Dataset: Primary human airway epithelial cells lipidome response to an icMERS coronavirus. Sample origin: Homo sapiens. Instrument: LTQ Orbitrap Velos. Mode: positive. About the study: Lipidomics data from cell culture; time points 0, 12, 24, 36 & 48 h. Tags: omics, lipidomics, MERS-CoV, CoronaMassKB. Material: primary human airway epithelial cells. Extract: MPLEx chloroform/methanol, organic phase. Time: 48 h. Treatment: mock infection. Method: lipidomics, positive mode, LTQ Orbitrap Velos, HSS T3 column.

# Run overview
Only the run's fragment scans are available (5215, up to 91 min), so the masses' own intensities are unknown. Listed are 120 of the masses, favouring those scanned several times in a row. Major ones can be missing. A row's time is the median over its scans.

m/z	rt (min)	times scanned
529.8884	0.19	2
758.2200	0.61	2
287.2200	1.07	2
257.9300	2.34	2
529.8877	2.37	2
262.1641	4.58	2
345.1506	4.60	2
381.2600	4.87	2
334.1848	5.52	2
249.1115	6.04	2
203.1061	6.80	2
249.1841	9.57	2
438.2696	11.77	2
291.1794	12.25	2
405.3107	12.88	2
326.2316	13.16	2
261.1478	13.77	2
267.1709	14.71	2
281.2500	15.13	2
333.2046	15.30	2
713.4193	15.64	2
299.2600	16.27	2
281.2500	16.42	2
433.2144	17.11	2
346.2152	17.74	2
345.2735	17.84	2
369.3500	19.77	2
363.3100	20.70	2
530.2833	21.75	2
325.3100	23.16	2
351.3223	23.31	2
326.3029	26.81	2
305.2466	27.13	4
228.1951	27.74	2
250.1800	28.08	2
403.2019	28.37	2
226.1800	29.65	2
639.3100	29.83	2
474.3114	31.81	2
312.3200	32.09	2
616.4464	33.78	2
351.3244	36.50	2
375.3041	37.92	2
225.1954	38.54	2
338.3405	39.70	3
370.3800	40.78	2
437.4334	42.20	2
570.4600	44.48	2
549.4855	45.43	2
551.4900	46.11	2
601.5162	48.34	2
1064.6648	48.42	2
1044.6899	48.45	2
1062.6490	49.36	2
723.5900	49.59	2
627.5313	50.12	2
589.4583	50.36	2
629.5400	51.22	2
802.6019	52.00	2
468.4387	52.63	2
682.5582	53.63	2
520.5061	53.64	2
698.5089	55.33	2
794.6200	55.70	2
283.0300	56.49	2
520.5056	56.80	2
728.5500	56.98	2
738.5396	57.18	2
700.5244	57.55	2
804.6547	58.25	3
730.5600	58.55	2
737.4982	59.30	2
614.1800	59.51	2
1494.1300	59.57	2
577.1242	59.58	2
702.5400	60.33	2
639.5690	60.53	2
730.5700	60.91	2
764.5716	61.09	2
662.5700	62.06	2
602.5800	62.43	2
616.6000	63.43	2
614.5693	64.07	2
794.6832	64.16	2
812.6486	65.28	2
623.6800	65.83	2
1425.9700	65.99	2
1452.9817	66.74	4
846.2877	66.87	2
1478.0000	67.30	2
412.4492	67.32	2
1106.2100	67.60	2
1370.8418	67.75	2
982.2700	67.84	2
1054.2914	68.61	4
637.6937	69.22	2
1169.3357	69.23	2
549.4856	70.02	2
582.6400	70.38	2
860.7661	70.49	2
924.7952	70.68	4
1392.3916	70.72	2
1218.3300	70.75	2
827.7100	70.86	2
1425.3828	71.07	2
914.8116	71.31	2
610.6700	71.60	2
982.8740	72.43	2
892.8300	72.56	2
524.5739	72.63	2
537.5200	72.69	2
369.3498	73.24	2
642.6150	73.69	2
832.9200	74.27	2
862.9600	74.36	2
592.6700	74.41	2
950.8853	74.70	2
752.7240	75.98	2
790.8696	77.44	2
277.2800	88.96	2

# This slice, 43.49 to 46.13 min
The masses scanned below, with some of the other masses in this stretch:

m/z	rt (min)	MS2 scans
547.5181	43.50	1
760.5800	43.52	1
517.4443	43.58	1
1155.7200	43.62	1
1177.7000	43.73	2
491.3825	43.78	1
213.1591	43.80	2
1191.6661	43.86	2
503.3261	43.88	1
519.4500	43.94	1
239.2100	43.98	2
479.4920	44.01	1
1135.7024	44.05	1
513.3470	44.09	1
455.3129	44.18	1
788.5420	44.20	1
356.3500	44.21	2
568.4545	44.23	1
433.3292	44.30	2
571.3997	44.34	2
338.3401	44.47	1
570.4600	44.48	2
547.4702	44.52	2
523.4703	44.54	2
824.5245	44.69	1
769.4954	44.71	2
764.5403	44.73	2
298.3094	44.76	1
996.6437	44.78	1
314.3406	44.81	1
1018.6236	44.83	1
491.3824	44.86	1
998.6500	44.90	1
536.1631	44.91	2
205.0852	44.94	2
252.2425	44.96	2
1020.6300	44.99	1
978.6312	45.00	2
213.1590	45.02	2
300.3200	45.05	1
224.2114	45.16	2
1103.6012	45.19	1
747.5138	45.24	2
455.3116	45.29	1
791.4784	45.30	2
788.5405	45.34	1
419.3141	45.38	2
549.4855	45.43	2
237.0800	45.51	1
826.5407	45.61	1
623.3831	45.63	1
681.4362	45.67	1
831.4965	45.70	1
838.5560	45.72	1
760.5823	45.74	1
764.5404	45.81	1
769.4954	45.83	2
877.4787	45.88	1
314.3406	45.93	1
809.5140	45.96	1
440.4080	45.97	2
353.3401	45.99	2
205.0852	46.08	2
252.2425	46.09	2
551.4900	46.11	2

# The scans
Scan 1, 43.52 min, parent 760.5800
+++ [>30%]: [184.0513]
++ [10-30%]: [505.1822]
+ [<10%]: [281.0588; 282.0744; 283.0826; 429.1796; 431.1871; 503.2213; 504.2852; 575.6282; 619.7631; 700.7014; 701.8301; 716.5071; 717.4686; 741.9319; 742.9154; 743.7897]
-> A weak lead: PC 34:1, C42H82NO8P, [M+H]+.

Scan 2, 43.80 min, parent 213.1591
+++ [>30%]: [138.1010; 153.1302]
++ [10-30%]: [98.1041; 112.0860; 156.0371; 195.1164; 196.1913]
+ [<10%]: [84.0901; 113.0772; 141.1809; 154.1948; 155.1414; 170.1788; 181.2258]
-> The ion is C11H21N2O2+. A better scan would help confirm this. Some main peaks are unassigned, so the spectrum may be mixed.

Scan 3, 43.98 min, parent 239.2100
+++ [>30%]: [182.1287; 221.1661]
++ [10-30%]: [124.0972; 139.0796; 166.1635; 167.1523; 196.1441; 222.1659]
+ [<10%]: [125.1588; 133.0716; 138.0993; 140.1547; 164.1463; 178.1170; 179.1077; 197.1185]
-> The ion is C14H27N2O+. A better scan would help confirm this. Some main peaks are unassigned, so the spectrum may be mixed.

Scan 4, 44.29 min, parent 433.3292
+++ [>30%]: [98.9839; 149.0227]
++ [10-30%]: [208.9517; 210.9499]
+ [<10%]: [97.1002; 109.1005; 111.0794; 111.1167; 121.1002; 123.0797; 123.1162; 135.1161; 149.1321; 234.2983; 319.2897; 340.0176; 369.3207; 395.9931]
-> Best ion formula, uncertain: C27H45O4+.

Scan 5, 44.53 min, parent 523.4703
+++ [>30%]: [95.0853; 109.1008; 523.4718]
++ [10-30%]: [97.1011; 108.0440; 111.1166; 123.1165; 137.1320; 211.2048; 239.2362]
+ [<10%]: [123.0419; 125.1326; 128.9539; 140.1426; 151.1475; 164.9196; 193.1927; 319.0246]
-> Best ion formula, uncertain: C33H63O4+.
Peak assignments: 95.0853: C7H11+ | 97.1011: C7H13+ | 109.1008: C8H13+ | 111.1166: C8H15+ | 123.1165: C9H15+ | 125.1326: C9H17+ | 137.1320: C10H17+ | 151.1475: C11H19+ | 211.2048: C14H27O+ | 239.2362: C16H31O+ | 523.4718: C33H63O4+ (precursor)

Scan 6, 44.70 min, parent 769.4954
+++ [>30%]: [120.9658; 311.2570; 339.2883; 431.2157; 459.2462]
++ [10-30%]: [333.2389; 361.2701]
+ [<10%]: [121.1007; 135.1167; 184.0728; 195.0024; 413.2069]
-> Best ion formula, uncertain: C40H75NaO10P+. Class: Glycerophospholipids.
Peak assignments: 195.0024: C3H9NaO6P+ | 311.2570: C19H35O3+ | 333.2389: C19H34NaO3+ | 339.2883: C21H39O3+ | 361.2701: C21H38NaO3+ | 431.2157: C19H37NaO7P+ | 459.2462: C21H41NaO7P+

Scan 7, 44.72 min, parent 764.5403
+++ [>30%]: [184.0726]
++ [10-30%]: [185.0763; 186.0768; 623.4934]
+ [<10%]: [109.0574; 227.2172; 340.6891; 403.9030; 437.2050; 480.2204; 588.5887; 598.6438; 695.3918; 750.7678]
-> Probably PS 34:0, C40H78NO10P, as [M+H]+. A better scan would help confirm this.
Peak assignments: 184.0726: C5H15NO4P+

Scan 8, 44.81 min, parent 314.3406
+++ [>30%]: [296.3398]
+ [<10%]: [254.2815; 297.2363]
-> Best ion formula, uncertain: C20H44NO+.

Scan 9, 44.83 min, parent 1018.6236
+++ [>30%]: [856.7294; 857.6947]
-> Best ion formula, uncertain: C50H93NNaO18+. A better scan would help confirm this.

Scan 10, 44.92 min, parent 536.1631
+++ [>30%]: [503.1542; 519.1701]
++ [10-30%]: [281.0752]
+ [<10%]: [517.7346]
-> Likely siloxane background ion. A better scan would help confirm this.

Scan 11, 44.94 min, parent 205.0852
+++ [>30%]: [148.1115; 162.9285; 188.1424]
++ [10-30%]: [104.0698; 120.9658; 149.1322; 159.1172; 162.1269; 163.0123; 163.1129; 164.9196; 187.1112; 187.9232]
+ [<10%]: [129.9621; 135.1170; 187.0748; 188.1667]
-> Best ion formula, uncertain: C12H13O3+. The call may need more than this one scan.

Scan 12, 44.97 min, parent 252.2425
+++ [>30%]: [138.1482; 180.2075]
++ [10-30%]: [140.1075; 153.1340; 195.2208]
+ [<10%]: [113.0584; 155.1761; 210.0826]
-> The ion is C15H30N3+. A better scan would help confirm this. Some main peaks are unassigned, so the spectrum may be mixed.

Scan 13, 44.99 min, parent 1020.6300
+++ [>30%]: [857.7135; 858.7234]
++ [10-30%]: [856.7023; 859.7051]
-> Best ion formula, uncertain: C50H93NNaO18+. What was isolated is the M+2 isotope of that ion.

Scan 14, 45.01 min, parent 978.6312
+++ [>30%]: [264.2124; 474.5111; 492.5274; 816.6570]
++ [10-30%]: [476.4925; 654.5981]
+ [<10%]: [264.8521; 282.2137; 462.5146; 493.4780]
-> C50H92NO17+; most likely C50H93NO18 as [M+H-H2O]+. No structure assigned. Class: Sphingolipids. A better scan would help confirm this.
Chance of each structure for C50H93NO18 [M+H-H2O]+: 21% CCCCCCCCCCCCCC=CC(O)C(COC1OC(CO)C(OC2OC(CO)C(OC3OC(CO)C(O)C(O)C3O)C(O)C2O)C(O)C1O)NC(=O)CCCCCCCCCCCCC | 13% iGb3Cer d18:1/14:0, CCCCCCCCCCCCCC=CC(O)C(COC1OC(CO)C(OC2OC(CO)C(O)C(OC3OC(CO)C(O)C(O)C3O)C2O)C(O)C1O)NC(=O)CCCCCCCCCCCCC | 66% other
Peak assignments: 654.5981: C47H76N+ | 816.6570: C46H90NO10+

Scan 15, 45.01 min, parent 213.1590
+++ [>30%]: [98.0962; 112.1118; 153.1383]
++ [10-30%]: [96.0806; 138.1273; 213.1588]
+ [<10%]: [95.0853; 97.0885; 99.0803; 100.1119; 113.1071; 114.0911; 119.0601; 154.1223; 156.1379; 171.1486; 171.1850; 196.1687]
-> C11H21N2O2+; most likely C11H20N2O2 as [M+H]+. No structure assigned.
Peak assignments: 96.0806: C6H10N+ | 98.0962: C6H12N+ | 100.1119: C6H14N+ | 112.1118: C7H14N+ | 114.0911: C6H12NO+ (loss of C5H9NO) | 138.1273: C9H16N+ (loss of C2H5NO2) | 153.1383: C9H17N2+ (loss of C2H4O2) | 154.1223: C9H16NO+ (loss of C2H5NO) | 156.1379: C9H18NO+ (loss of C2H3NO) | 213.1588: C11H21N2O2+ (precursor)

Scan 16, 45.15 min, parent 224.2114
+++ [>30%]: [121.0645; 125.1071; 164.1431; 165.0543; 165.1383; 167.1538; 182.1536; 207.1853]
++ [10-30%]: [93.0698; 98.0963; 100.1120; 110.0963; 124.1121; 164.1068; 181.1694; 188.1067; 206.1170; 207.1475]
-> Best ion formula, uncertain: C13H26N3+. The call may need more than this one scan.
Peak assignments: 93.0698: C7H9+ | 98.0963: C6H12N+ | 100.1120: C6H14N+ | 110.0963: C7H12N+ | 124.1121: C8H14N+ | 125.1071: C7H13N2+ (loss of C6H13N) | 164.1431: C11H18N+ (loss of C2H8N2) | 165.1383: C10H17N2+ (loss of C3H9N) | 167.1538: C10H19N2+ (loss of C3H7N) | 181.1694: C11H21N2+ (loss of C2H5N) | 207.1853: C13H23N2+ (loss of NH3)

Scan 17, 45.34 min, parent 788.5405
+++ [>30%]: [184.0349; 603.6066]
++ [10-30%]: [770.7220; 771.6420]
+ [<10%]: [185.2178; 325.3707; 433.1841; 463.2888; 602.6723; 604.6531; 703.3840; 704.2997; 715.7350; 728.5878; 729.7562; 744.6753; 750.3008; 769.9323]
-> C42H79NO10P+; most likely C42H75O10P as [M+NH4]+. No structure assigned.
Peak assignments: 603.6066: C41H79O2+

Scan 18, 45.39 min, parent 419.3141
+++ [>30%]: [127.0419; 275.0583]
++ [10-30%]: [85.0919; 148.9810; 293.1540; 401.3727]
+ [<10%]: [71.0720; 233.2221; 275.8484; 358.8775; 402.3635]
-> The ion is C26H43O4+. A better scan would help confirm this. Some main peaks are unassigned, so the spectrum may be mixed.

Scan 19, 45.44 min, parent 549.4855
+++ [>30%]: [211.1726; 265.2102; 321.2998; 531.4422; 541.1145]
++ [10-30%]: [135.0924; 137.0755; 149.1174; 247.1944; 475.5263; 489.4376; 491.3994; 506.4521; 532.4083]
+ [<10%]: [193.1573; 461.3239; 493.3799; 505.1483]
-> The ion is C35H65O4+. A better scan would help confirm this. Some main peaks are unassigned, so the spectrum may be mixed.

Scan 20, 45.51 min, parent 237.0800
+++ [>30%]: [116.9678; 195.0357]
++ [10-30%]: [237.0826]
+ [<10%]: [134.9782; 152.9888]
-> Likely inorganic or metal-containing ion.

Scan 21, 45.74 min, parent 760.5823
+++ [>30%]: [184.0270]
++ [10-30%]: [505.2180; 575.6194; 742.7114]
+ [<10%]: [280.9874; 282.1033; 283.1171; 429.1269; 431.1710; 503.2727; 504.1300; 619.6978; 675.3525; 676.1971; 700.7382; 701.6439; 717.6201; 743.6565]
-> Best ion formula, uncertain: C42H83NO8P+. Class: Glycerophospholipids.
Peak assignments: 184.0270: C8H9O3P+•

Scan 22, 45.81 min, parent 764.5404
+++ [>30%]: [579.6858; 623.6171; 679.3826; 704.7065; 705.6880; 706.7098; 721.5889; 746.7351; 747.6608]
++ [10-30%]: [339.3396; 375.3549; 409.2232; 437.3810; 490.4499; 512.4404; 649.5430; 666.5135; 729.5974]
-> Best ion formula, uncertain: C40H79NO10P+. Some main peaks are unassigned, so the spectrum may be mixed.

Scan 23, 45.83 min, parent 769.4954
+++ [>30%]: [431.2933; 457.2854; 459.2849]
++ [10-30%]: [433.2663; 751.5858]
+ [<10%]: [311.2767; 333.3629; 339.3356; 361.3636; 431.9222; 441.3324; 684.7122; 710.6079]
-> Best ion formula, uncertain: C40H75NaO10P+. Another ion of the same compound would help confirm this.

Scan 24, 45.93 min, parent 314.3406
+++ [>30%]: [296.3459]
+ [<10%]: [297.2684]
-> Best ion formula, uncertain: C20H44NO+. A better scan would help confirm this.

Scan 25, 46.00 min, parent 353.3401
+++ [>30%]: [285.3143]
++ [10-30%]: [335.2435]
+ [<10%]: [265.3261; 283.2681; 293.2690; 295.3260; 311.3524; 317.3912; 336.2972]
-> C23H45O2+; most likely C23H44O2 as [M+H]+. No structure assigned. A better scan would help confirm this.
Peak assignments: 285.3143: C19H41O+ (loss of C4H4O)

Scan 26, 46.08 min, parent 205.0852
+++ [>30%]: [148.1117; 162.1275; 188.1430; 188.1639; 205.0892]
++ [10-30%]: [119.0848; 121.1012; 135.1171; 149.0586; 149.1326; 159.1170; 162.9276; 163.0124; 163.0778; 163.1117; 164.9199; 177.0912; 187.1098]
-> Best ion formula, uncertain: C12H13O3+. The call may need more than this one scan.

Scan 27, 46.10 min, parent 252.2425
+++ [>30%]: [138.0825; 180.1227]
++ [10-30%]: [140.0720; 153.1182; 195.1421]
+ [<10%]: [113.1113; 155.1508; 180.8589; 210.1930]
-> The ion is C15H30N3+. A better scan would help confirm this. Some main peaks are unassigned, so the spectrum may be mixed.

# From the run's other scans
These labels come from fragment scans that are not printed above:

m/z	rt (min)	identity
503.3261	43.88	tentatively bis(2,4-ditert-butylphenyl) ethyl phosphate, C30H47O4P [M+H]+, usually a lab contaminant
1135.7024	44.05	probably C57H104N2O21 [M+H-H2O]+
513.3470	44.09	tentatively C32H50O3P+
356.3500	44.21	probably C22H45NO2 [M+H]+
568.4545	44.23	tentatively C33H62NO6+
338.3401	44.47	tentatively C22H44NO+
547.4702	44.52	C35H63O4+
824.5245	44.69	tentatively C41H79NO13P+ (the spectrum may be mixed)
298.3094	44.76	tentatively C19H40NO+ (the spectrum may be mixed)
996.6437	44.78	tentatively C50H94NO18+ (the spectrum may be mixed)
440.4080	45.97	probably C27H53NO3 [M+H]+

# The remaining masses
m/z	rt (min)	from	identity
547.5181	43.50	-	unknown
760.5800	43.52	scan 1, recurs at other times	tentatively PC 34:1, C42H82NO8P [M+H]+ (perhaps background, or a peak's tail)
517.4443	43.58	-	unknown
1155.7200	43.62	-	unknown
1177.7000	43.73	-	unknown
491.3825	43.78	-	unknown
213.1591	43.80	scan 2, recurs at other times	probably C11H21N2O2+ (the spectrum may be mixed) (perhaps background, or a peak's tail)
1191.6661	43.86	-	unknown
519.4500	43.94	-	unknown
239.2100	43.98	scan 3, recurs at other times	probably C14H27N2O+ (the spectrum may be mixed) (perhaps background, or a peak's tail)
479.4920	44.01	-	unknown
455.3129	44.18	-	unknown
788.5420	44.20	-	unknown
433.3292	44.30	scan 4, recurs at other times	tentatively C27H45O4+ (perhaps background, or a peak's tail)
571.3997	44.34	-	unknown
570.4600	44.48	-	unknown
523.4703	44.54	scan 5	tentatively C33H63O4+
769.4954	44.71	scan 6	tentatively C40H75NaO10P+
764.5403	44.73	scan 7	likely PS 34:0, C40H78NO10P [M+H]+
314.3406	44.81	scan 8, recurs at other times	tentatively C20H44NO+ (perhaps background, or a peak's tail)
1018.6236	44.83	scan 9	tentatively C50H93NNaO18+
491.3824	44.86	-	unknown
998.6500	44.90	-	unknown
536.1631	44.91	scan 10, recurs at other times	probably a siloxane background ion (perhaps background, or a peak's tail)
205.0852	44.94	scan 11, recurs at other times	tentatively C12H13O3+ (perhaps background, or a peak's tail)
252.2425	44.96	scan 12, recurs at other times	probably C15H30N3+ (the spectrum may be mixed) (perhaps background, or a peak's tail)
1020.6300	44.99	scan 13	perhaps an isotope peak of C50H93NNaO18+
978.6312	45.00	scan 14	probably C50H93NO18 [M+H-H2O]+
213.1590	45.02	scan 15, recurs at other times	probably C11H20N2O2 [M+H]+ (perhaps background, or a peak's tail)
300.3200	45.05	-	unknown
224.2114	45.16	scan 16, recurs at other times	tentatively C13H26N3+ (perhaps background, or a peak's tail)
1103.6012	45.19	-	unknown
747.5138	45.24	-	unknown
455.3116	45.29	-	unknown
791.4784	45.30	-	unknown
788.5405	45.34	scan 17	probably C42H75O10P [M+NH4]+
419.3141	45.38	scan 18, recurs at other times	probably C26H43O4+ (the spectrum may be mixed) (perhaps background, or a peak's tail)
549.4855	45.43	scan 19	probably C35H65O4+ (the spectrum may be mixed)
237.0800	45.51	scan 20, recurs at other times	probably an inorganic or metal-containing ion (perhaps background, or a peak's tail)
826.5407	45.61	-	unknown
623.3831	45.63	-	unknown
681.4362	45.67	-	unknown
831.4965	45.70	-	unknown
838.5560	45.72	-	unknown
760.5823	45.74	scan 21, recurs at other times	tentatively C42H83NO8P+ (perhaps background, or a peak's tail)
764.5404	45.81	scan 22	tentatively C40H79NO10P+ (the spectrum may be mixed)
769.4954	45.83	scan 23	tentatively C40H75NaO10P+
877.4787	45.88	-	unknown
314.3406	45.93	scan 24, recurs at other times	tentatively C20H44NO+ (perhaps background, or a peak's tail)
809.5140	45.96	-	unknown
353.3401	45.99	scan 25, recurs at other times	probably C23H44O2 [M+H]+ (perhaps background, or a peak's tail)
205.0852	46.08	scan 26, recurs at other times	tentatively C12H13O3+ (perhaps background, or a peak's tail)
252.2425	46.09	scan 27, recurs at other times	probably C15H30N3+ (the spectrum may be mixed) (perhaps background, or a peak's tail)
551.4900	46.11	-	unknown